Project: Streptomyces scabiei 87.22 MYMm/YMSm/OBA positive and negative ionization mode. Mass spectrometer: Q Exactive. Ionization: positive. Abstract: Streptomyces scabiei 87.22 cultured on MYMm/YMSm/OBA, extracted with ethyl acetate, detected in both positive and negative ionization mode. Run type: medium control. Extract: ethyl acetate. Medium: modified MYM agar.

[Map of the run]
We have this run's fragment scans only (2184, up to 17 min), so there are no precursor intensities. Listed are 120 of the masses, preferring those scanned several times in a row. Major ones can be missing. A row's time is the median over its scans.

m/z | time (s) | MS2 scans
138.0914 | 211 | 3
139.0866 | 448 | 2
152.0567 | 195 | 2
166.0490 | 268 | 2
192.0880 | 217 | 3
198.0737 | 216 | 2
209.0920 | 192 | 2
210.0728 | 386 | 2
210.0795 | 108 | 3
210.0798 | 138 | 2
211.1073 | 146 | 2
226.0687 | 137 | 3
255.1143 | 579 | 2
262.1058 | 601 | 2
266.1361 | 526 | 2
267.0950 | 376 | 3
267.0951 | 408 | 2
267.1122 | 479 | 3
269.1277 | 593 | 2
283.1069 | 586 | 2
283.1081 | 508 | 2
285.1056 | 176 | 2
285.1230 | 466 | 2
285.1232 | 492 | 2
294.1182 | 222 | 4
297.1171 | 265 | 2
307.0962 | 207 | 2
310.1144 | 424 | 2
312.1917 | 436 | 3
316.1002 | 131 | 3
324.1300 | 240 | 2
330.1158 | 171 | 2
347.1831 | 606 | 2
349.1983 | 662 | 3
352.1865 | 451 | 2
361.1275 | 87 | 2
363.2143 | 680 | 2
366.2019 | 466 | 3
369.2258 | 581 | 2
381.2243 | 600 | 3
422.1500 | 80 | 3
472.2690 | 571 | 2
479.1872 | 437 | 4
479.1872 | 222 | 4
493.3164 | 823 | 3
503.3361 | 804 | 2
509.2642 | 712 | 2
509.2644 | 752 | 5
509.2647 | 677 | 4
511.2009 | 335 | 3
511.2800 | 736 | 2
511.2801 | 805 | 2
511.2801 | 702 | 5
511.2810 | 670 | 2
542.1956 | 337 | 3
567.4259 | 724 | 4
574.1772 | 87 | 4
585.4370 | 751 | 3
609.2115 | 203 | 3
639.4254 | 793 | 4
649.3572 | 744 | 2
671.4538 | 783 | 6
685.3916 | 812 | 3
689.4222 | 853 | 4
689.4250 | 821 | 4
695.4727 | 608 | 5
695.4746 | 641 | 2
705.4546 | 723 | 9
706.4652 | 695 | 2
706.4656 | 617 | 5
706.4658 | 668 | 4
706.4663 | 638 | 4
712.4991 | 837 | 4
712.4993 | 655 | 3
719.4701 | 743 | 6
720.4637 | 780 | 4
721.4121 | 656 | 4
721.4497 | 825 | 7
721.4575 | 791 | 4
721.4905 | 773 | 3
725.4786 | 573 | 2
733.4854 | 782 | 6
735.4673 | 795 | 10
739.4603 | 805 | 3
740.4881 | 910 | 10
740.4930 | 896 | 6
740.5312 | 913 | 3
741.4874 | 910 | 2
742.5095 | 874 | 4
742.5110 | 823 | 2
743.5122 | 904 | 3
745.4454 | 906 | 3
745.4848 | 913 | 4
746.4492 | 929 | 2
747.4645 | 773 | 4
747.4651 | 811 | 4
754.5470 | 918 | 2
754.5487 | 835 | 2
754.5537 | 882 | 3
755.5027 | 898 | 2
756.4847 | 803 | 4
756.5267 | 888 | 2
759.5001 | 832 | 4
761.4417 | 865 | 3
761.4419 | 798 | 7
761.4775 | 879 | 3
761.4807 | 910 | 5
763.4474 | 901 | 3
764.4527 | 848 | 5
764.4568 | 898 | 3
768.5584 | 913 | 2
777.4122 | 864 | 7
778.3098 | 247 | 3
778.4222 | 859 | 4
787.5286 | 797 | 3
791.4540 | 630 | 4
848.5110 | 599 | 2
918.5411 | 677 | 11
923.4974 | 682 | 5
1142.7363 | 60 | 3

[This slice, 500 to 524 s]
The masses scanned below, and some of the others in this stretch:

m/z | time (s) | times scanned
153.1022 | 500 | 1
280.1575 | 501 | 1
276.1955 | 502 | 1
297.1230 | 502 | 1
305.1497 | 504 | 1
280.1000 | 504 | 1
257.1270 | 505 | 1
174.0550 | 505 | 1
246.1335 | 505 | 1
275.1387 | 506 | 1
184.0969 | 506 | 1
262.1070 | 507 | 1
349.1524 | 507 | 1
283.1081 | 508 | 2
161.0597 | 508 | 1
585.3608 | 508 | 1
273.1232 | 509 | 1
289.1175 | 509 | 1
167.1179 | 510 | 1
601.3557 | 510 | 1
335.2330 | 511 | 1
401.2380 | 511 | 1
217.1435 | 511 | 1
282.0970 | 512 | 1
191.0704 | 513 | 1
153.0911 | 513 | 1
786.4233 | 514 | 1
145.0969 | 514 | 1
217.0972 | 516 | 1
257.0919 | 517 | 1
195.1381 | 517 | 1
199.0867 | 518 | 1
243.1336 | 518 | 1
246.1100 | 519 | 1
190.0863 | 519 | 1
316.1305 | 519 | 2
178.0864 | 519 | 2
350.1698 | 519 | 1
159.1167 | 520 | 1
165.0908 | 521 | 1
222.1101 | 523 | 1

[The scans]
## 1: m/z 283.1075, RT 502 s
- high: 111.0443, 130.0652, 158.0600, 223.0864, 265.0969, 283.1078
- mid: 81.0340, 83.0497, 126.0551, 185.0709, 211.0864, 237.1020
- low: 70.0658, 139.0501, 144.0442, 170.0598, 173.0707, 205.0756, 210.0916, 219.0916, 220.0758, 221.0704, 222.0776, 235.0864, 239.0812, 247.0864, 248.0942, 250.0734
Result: Likely formula C16H14N2O3 ([M+H]+, ion C16H15N2O3+).
Peaks:
- 81.0340 C5H5O+
- 83.0497 C5H7O+
- 111.0443 C6H7O2+
- 126.0551 C6H8NO2+
- 130.0652 C9H8N+
- 158.0600 C10H8NO+
- 170.0598 C11H8NO+
- 173.0707 C10H9N2O+
- 185.0709 C11H9N2O+
- 205.0756 C14H9N2+
- 210.0916 C14H12NO+
- 211.0864 C13H11N2O+
- 219.0916 C15H11N2+
- 220.0758 C15H10NO+
- 221.0704 C14H9N2O+
- 223.0864 C14H11N2O+
- 235.0864 C15H11N2O+
- 237.1020 C15H13N2O+
- 239.0812 C14H11N2O2+
- 247.0864 C16H11N2O+
- 265.0969 C16H13N2O2+
- 283.1078 C16H15N2O3+ (precursor)

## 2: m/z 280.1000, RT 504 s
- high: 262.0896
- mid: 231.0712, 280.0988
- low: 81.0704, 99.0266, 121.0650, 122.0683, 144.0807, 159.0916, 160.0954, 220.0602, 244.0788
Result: Tentative composition C14H18NO3S+.
Peaks:
- 121.0650 C8H9O+
- 144.0807 C10H10N+
- 231.0712 C13H13NOS+•
- 244.0788 C14H14NOS+
- 262.0896 C14H16NO2S+
- 280.0988 C14H18NO3S+ (precursor)

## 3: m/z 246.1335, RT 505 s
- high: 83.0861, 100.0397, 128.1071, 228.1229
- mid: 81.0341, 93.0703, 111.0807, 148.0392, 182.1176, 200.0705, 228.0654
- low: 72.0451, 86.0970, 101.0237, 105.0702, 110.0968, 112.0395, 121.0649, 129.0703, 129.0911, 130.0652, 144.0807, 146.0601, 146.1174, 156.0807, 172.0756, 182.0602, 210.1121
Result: Likely formula C11H19NO5 ([M+H]+, ion C11H20NO5+). Class: Fatty Acyls.
Peaks:
- 72.0451 C3H6NO+
- 81.0341 C5H5O+
- 83.0861 C6H11+
- 93.0703 C7H9+
- 100.0397 C4H6NO2+
- 105.0702 C8H9+
- 110.0968 C7H12N+
- 111.0807 C7H11O+
- 121.0649 C8H9O+
- 128.1071 C7H14NO+
- 129.0911 C7H13O2+
- 144.0807 C10H10N+
- 148.0392 C8H6NO2+
- 182.1176 C10H16NO2+
- 210.1121 C11H16NO3+
- 228.1229 C11H18NO4+
Ranked candidates for C11H19NO5 [M+H]+:
- O=C(O)CCCCCCNC(=O)CCC(=O)O (in silico): 14%
- 6-(3-carboxypropanoylamino)-2-methylhexanoic acid, CC(CCCCNC(=O)CCC(=O)O)C(=O)O: 5%
- not listed: 81%

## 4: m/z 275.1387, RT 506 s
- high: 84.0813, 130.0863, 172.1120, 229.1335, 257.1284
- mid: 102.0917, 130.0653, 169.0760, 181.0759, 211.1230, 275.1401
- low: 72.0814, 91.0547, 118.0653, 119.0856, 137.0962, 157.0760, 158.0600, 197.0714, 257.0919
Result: Likely formula C15H18N2O3 ([M+H]+, ion C15H19N2O3+).
Peaks:
- 72.0814 C4H10N+
- 84.0813 C5H10N+
- 102.0917 C5H12NO+
- 130.0653 C9H8N+
- 130.0863 C6H12NO2+
- 169.0760 C11H9N2+
- 172.1120 C12H14N+
- 181.0759 C12H9N2+
- 211.1230 C14H15N2+
- 229.1335 C14H17N2O+
- 257.1284 C15H17N2O2+
- 275.1401 C15H19N2O3+ (precursor)
Ranked candidates for C15H18N2O3 [M+H]+:
- CC(C)C(NCC(=O)c1c[nH]c2ccccc12)C(=O)O (in silico): 12%
- not listed: 88%

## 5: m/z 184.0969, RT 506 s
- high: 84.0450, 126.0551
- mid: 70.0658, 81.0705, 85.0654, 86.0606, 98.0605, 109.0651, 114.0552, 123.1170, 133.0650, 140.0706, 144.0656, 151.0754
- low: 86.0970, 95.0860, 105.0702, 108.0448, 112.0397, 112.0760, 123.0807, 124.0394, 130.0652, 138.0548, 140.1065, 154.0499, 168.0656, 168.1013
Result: Composition C9H14NO3+; not identified further. Another ion of the same compound would help confirm this.
Peaks:
- 70.0658 C4H8N+
- 81.0705 C6H9+
- 84.0450 C4H6NO+
- 85.0654 C5H9O+
- 86.0606 C4H8NO+
- 86.0970 C5H12N+
- 95.0860 C7H11+
- 98.0605 C5H8NO+
- 105.0702 C8H9+
- 108.0448 C6H6NO+
- 109.0651 C7H9O+
- 112.0397 C5H6NO2+
- 112.0760 C6H10NO+
- 114.0552 C5H8NO2+
- 123.0807 C8H11O+
- 124.0394 C6H6NO2+
- 126.0551 C6H8NO2+
- 130.0652 C9H8N+
- 138.0548 C7H8NO2+
- 140.0706 C7H10NO2+
- 140.1065 C8H14NO+
- 144.0656 C6H10NO3+
- 154.0499 C7H8NO3+
- 168.0656 C8H10NO3+

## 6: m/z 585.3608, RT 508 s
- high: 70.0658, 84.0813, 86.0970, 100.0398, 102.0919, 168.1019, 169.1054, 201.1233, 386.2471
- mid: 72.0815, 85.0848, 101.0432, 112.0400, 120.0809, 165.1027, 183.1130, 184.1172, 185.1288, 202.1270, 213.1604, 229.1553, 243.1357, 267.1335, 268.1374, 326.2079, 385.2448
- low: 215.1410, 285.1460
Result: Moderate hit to dehydroxynocardamine, O=C1CCC(=O)NCCCCCN(O)C(=O)CCC(=O)NCCCCCN(O)C(=O)CCC(=O)NCCCCCN1; C27H48N6O8 as [M+H]+. The formula is firmer than the structure.
Peaks:
- 84.0813 C5H10N+
- 86.0970 C5H12N+
- 100.0398 C4H6NO2+
- 102.0919 C5H12NO+
- 112.0400 C5H6NO2+
- 165.1027 C9H13N2O+
- 168.1019 C9H14NO2+
- 183.1130 C9H15N2O2+
- 185.1288 C9H17N2O2+
- 201.1233 C9H17N2O3+
- 267.1335 C13H19N2O4+
- 285.1460 C14H17N6O+
- 385.2448 C18H33N4O5+

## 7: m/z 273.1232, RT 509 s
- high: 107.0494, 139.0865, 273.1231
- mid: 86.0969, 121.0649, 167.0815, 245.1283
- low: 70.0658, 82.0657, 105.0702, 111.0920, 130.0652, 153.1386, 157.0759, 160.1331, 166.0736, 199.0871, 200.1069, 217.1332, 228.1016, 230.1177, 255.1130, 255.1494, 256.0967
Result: Likely formula C15H16N2O3 ([M+H]+, ion C15H17N2O3+).
Peaks:
- 82.0657 C5H8N+
- 86.0969 C5H12N+
- 107.0494 C7H7O+
- 121.0649 C8H9O+
- 139.0865 C7H11N2O+
- 167.0815 C8H11N2O2+
- 199.0871 C12H11N2O+
- 217.1332 C13H17N2O+
- 228.1016 C14H14NO2+
- 245.1283 C14H17N2O2+
- 273.1231 C15H17N2O3+ (precursor)
Ranked candidates for C15H16N2O3 [M+H]+:
- O=C1NC(Cc2ccc(O)cc2)C(=O)N2CCCC=C12 (in silico): 8%
- CN1C(=O)C2CCCN2C(=O)C1=Cc1ccc(O)cc1: 4%
- not listed: 88%

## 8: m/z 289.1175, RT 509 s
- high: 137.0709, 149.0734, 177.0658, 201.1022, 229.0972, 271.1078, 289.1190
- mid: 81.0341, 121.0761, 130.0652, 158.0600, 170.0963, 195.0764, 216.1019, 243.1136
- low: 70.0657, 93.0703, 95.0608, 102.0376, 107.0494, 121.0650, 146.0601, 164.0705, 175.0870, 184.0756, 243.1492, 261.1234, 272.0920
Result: Likely formula C15H16N2O4 ([M+H]+, ion C15H17N2O4+).
Peaks:
- 70.0657 C4H8N+
- 81.0341 C5H5O+
- 93.0703 C7H9+
- 95.0608 C5H7N2+
- 107.0494 C7H7O+
- 121.0650 C8H9O+
- 121.0761 C7H9N2+
- 130.0652 C9H8N+
- 137.0709 C7H9N2O+
- 146.0601 C9H8NO+
- 158.0600 C10H8NO+
- 164.0705 C9H10NO2+
- 170.0963 C12H12N+
- 175.0870 C10H11N2O+
- 177.0658 C9H9N2O2+
- 184.0756 C12H10NO+
- 195.0764 C9H11N2O3+
- 201.1022 C12H13N2O+
- 216.1019 C13H14NO2+
- 229.0972 C13H13N2O2+
- 243.1136 C14H15N2O2+
- 261.1234 C14H17N2O3+
- 271.1078 C15H15N2O3+
- 272.0920 C15H14NO4+
- 289.1190 C15H17N2O4+ (precursor)

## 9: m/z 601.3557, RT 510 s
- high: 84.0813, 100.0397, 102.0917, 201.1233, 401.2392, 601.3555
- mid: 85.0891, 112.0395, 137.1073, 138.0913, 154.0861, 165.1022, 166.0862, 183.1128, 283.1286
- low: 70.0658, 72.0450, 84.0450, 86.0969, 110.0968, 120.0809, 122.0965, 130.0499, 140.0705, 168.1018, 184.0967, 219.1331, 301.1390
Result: [M+H]+ of deferrioxamine E (C27H48N6O9); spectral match. O=C1CCC(=O)N(O)CCCCCNC(=O)CCC(=O)N(O)CCCCCNC(=O)CCC(=O)N(O)CCCCCN1.
Peaks:
- 70.0658 C4H8N+
- 72.0450 C3H6NO+
- 84.0450 C4H6NO+
- 84.0813 C5H10N+
- 86.0969 C5H12N+
- 100.0397 C4H6NO2+
- 102.0917 C5H12NO+
- 110.0968 C7H12N+
- 112.0395 C5H6NO2+
- 120.0809 C8H10N+
- 122.0965 C8H12N+
- 130.0499 C5H8NO3+
- 137.1073 C8H13N2+
- 138.0913 C8H12NO+
- 140.0705 C7H10NO2+
- 154.0861 C8H12NO2+
- 165.1022 C9H13N2O+
- 166.0862 C9H12NO2+
- 168.1018 C9H14NO2+
- 183.1128 C9H15N2O2+
- 184.0967 C9H14NO3+
- 201.1233 C9H17N2O3+
- 283.1286 C13H19N2O5+
- 301.1390 C13H21N2O6+
- 401.2392 C18H33N4O6+
- 601.3555 C27H49N6O9+ (precursor)

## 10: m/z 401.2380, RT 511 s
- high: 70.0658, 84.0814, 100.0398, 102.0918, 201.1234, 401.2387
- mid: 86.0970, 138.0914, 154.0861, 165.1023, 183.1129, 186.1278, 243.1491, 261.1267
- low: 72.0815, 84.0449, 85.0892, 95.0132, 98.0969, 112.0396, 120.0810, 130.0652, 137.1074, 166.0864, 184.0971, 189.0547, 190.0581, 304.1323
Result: C18H32N4O6, seen as [M+H]+. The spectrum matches Bisucaberin, N1CCCCCN(O)C(=O)CCC(=O)NCCCCCN(O)C(=O)CCC1=O (MSI level 2).
Peaks:
- 70.0658 C4H8N+
- 72.0815 C4H10N+
- 84.0449 C4H6NO+
- 84.0814 C5H10N+
- 86.0970 C5H12N+
- 95.0132 C5H3O2+
- 98.0969 C6H12N+
- 100.0398 C4H6NO2+
- 102.0918 C5H12NO+
- 112.0396 C5H6NO2+
- 120.0810 C8H10N+
- 130.0652 C9H8N+
- 137.1074 C8H13N2+
- 138.0914 C8H12NO+
- 154.0861 C8H12NO2+
- 165.1023 C9H13N2O+
- 166.0864 C9H12NO2+
- 183.1129 C9H15N2O2+
- 184.0971 C9H14NO3+
- 186.1278 C13H16N+
- 189.0547 C11H9O3+
- 201.1234 C9H17N2O3+
- 243.1491 C15H19N2O+
- 401.2387 C18H33N4O6+ (precursor)

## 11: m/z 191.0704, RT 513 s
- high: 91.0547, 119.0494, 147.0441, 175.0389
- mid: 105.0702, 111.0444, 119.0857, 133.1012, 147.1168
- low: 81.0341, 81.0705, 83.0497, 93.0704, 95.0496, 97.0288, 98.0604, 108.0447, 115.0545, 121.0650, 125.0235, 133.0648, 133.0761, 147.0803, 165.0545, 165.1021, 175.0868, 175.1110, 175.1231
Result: Composition C11H11O3+; not identified further.
Peaks:
- 81.0341 C5H5O+
- 83.0497 C5H7O+
- 91.0547 C7H7+
- 93.0704 C7H9+
- 95.0496 C6H7O+
- 97.0288 C5H5O2+
- 105.0702 C8H9+
- 111.0444 C6H7O2+
- 115.0545 C9H7+
- 119.0494 C8H7O+
- 119.0857 C9H11+
- 121.0650 C8H9O+
- 125.0235 C6H5O3+
- 133.0648 C9H9O+
- 147.0441 C9H7O2+
- 147.0803 C10H11O+
- 165.0545 C9H9O3+
- 175.0389 C10H7O3+

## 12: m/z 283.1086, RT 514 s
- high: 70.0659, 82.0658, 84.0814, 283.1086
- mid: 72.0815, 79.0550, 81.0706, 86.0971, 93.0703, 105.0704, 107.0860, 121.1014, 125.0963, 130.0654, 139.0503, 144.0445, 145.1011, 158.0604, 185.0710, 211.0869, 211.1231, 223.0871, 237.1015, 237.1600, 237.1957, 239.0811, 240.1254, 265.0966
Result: Tentative composition C16H15N2O3+.
Peaks:
- 70.0659 C4H8N+
- 79.0550 C6H7+
- 81.0706 C6H9+
- 82.0658 C5H8N+
- 93.0703 C7H9+
- 105.0704 C8H9+
- 107.0860 C8H11+
- 130.0654 C9H8N+
- 139.0503 C6H7N2O2+
- 144.0445 C9H6NO+
- 158.0604 C10H8NO+
- 185.0710 C11H9N2O+
- 211.0869 C13H11N2O+
- 211.1231 C14H15N2+
- 223.0871 C14H11N2O+
- 239.0811 C14H11N2O2+
- 265.0966 C16H13N2O2+
- 283.1086 C16H15N2O3+ (precursor)

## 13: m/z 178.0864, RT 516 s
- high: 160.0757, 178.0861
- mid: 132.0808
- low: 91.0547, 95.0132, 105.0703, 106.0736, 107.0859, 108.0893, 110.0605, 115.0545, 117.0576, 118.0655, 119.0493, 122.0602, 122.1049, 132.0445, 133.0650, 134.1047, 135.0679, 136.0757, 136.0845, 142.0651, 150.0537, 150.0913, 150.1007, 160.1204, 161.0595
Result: Composition C10H12NO2+; not identified further.
Peaks:
- 91.0547 C7H7+
- 95.0132 C5H3O2+
- 105.0703 C8H9+
- 107.0859 C8H11+
- 110.0605 C6H8NO+
- 115.0545 C9H7+
- 117.0576 C8H7N+•
- 118.0655 C8H8N+
- 119.0493 C8H7O+
- 122.0602 C7H8NO+
- 132.0445 C8H6NO+
- 132.0808 C9H10N+
- 133.0650 C9H9O+
- 136.0757 C8H10NO+
- 142.0651 C10H8N+
- 150.0913 C9H12NO+
- 160.0757 C10H10NO+
- 161.0595 C10H9O2+
- 178.0861 C10H12NO2+ (precursor)

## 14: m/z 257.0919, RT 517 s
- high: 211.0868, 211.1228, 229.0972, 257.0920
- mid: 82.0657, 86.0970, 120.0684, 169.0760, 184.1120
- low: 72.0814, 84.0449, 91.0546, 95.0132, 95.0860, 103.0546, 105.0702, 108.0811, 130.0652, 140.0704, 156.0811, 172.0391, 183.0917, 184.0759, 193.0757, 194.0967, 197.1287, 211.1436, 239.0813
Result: Composition C14H13N2O3+; not identified further.
Peaks:
- 82.0657 C5H8N+
- 84.0449 C4H6NO+
- 91.0546 C7H7+
- 95.0132 C5H3O2+
- 103.0546 C8H7+
- 105.0702 C8H9+
- 120.0684 C7H8N2+•
- 130.0652 C9H8N+
- 156.0811 C11H10N+
- 169.0760 C11H9N2+
- 172.0391 C10H6NO2+
- 183.0917 C12H11N2+
- 184.0759 C12H10NO+
- 193.0757 C13H9N2+
- 211.0868 C13H11N2O+
- 229.0972 C13H13N2O2+
- 239.0813 C14H11N2O2+
- 257.0920 C14H13N2O3+ (precursor)

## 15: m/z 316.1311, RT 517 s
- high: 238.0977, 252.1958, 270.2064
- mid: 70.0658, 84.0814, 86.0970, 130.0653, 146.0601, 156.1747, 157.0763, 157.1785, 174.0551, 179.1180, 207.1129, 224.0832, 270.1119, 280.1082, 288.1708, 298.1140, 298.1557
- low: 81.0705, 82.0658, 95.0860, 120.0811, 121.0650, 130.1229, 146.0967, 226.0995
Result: Fragments with one fitting formula: 157.0763 C10H9N2+, 156.1747 C10H22N+, 146.0967 C10H12N+, 130.1229 C7H16NO+, 130.0653 C9H8N+, 121.0650 C8H9O+, 120.0811 C8H10N+, 95.0860 C7H11+, 86.0970 C5H12N+, 84.0814 C5H10N+, 81.0705 C6H9+. Often a marker: 86.0970 (leucine or isoleucine immonium); isomers are possible.

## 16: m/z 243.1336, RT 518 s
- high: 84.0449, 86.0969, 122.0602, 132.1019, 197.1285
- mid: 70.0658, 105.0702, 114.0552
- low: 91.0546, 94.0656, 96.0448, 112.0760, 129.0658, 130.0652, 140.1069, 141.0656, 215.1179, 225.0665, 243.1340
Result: Composition C11H19N2O4+; not identified further. Class: Carboxylic acids and derivatives.
Peaks:
- 70.0658 C4H8N+
- 84.0449 C4H6NO+
- 86.0969 C5H12N+
- 94.0656 C6H8N+
- 105.0702 C8H9+
- 114.0552 C5H8NO2+
- 122.0602 C7H8NO+
- 129.0658 C5H9N2O2+
- 132.1019 C6H14NO2+
- 141.0656 C6H9N2O2+
- 197.1285 C10H17N2O2+
- 243.1340 C11H19N2O4+ (precursor)

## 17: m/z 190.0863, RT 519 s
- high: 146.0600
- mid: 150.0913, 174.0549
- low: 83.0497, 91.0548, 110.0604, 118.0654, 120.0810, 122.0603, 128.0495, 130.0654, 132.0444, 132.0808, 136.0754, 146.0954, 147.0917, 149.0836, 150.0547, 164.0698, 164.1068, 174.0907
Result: Composition C11H12NO2+; not identified further.
Peaks:
- 118.0654 C8H8N+
- 146.0600 C9H8NO+
- 174.0549 C10H8NO2+

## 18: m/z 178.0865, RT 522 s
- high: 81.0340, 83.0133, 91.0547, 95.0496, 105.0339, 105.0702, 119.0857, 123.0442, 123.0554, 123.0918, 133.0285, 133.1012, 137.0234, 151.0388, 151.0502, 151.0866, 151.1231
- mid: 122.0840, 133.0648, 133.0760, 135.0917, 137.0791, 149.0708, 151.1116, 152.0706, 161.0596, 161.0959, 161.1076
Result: Composition C10H12NO2+; not identified further. A better scan would help confirm this.
Peaks:
- 81.0340 C5H5O+
- 83.0133 C4H3O2+
- 91.0547 C7H7+
- 95.0496 C6H7O+
- 105.0339 C7H5O+
- 105.0702 C8H9+
- 119.0857 C9H11+
- 123.0442 C7H7O2+
- 133.0285 C8H5O2+
- 133.0648 C9H9O+
- 152.0706 C8H10NO2+
- 161.0596 C10H9O2+

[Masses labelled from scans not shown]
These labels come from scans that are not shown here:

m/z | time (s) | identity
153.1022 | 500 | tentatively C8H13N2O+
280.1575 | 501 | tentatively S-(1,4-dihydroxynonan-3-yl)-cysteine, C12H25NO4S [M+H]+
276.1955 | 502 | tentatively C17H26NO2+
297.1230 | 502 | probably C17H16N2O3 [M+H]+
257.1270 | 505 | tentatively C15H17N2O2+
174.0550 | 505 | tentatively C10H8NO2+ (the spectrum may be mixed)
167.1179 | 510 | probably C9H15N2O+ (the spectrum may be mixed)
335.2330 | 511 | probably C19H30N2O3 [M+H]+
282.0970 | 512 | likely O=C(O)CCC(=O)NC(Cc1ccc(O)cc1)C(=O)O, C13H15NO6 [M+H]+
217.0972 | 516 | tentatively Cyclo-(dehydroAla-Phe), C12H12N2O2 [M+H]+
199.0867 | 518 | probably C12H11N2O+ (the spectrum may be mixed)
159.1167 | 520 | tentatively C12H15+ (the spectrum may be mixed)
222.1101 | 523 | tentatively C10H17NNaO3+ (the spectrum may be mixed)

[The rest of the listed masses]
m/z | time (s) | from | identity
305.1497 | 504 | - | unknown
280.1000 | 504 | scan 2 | tentatively C14H18NO3S+
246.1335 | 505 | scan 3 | probably C11H19NO5 [M+H]+
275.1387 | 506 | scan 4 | probably C15H18N2O3 [M+H]+
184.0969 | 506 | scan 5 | probably C9H14NO3+
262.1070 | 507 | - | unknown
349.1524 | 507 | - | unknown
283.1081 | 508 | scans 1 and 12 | probably C16H14N2O3 [M+H]+
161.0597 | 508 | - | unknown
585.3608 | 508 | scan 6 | tentatively dehydroxynocardamine or an isomer, C27H48N6O8 [M+H]+
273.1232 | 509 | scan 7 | probably C15H16N2O3 [M+H]+
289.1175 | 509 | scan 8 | probably C15H16N2O4 [M+H]+
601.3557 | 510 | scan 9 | putatively deferrioxamine E, C27H48N6O9 [M+H]+
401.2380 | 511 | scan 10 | putatively Bisucaberin, C18H32N4O6 [M+H]+
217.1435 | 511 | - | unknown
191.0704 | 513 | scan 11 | C11H11O3+
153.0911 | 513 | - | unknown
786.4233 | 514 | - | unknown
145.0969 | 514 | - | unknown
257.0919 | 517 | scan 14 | C14H13N2O3+
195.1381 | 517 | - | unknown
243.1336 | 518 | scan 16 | C11H19N2O4+
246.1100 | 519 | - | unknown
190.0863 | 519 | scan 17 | C11H12NO2+
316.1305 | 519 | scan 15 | unknown
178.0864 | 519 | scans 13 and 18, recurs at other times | C10H12NO2+ (perhaps background, or a peak's tail)
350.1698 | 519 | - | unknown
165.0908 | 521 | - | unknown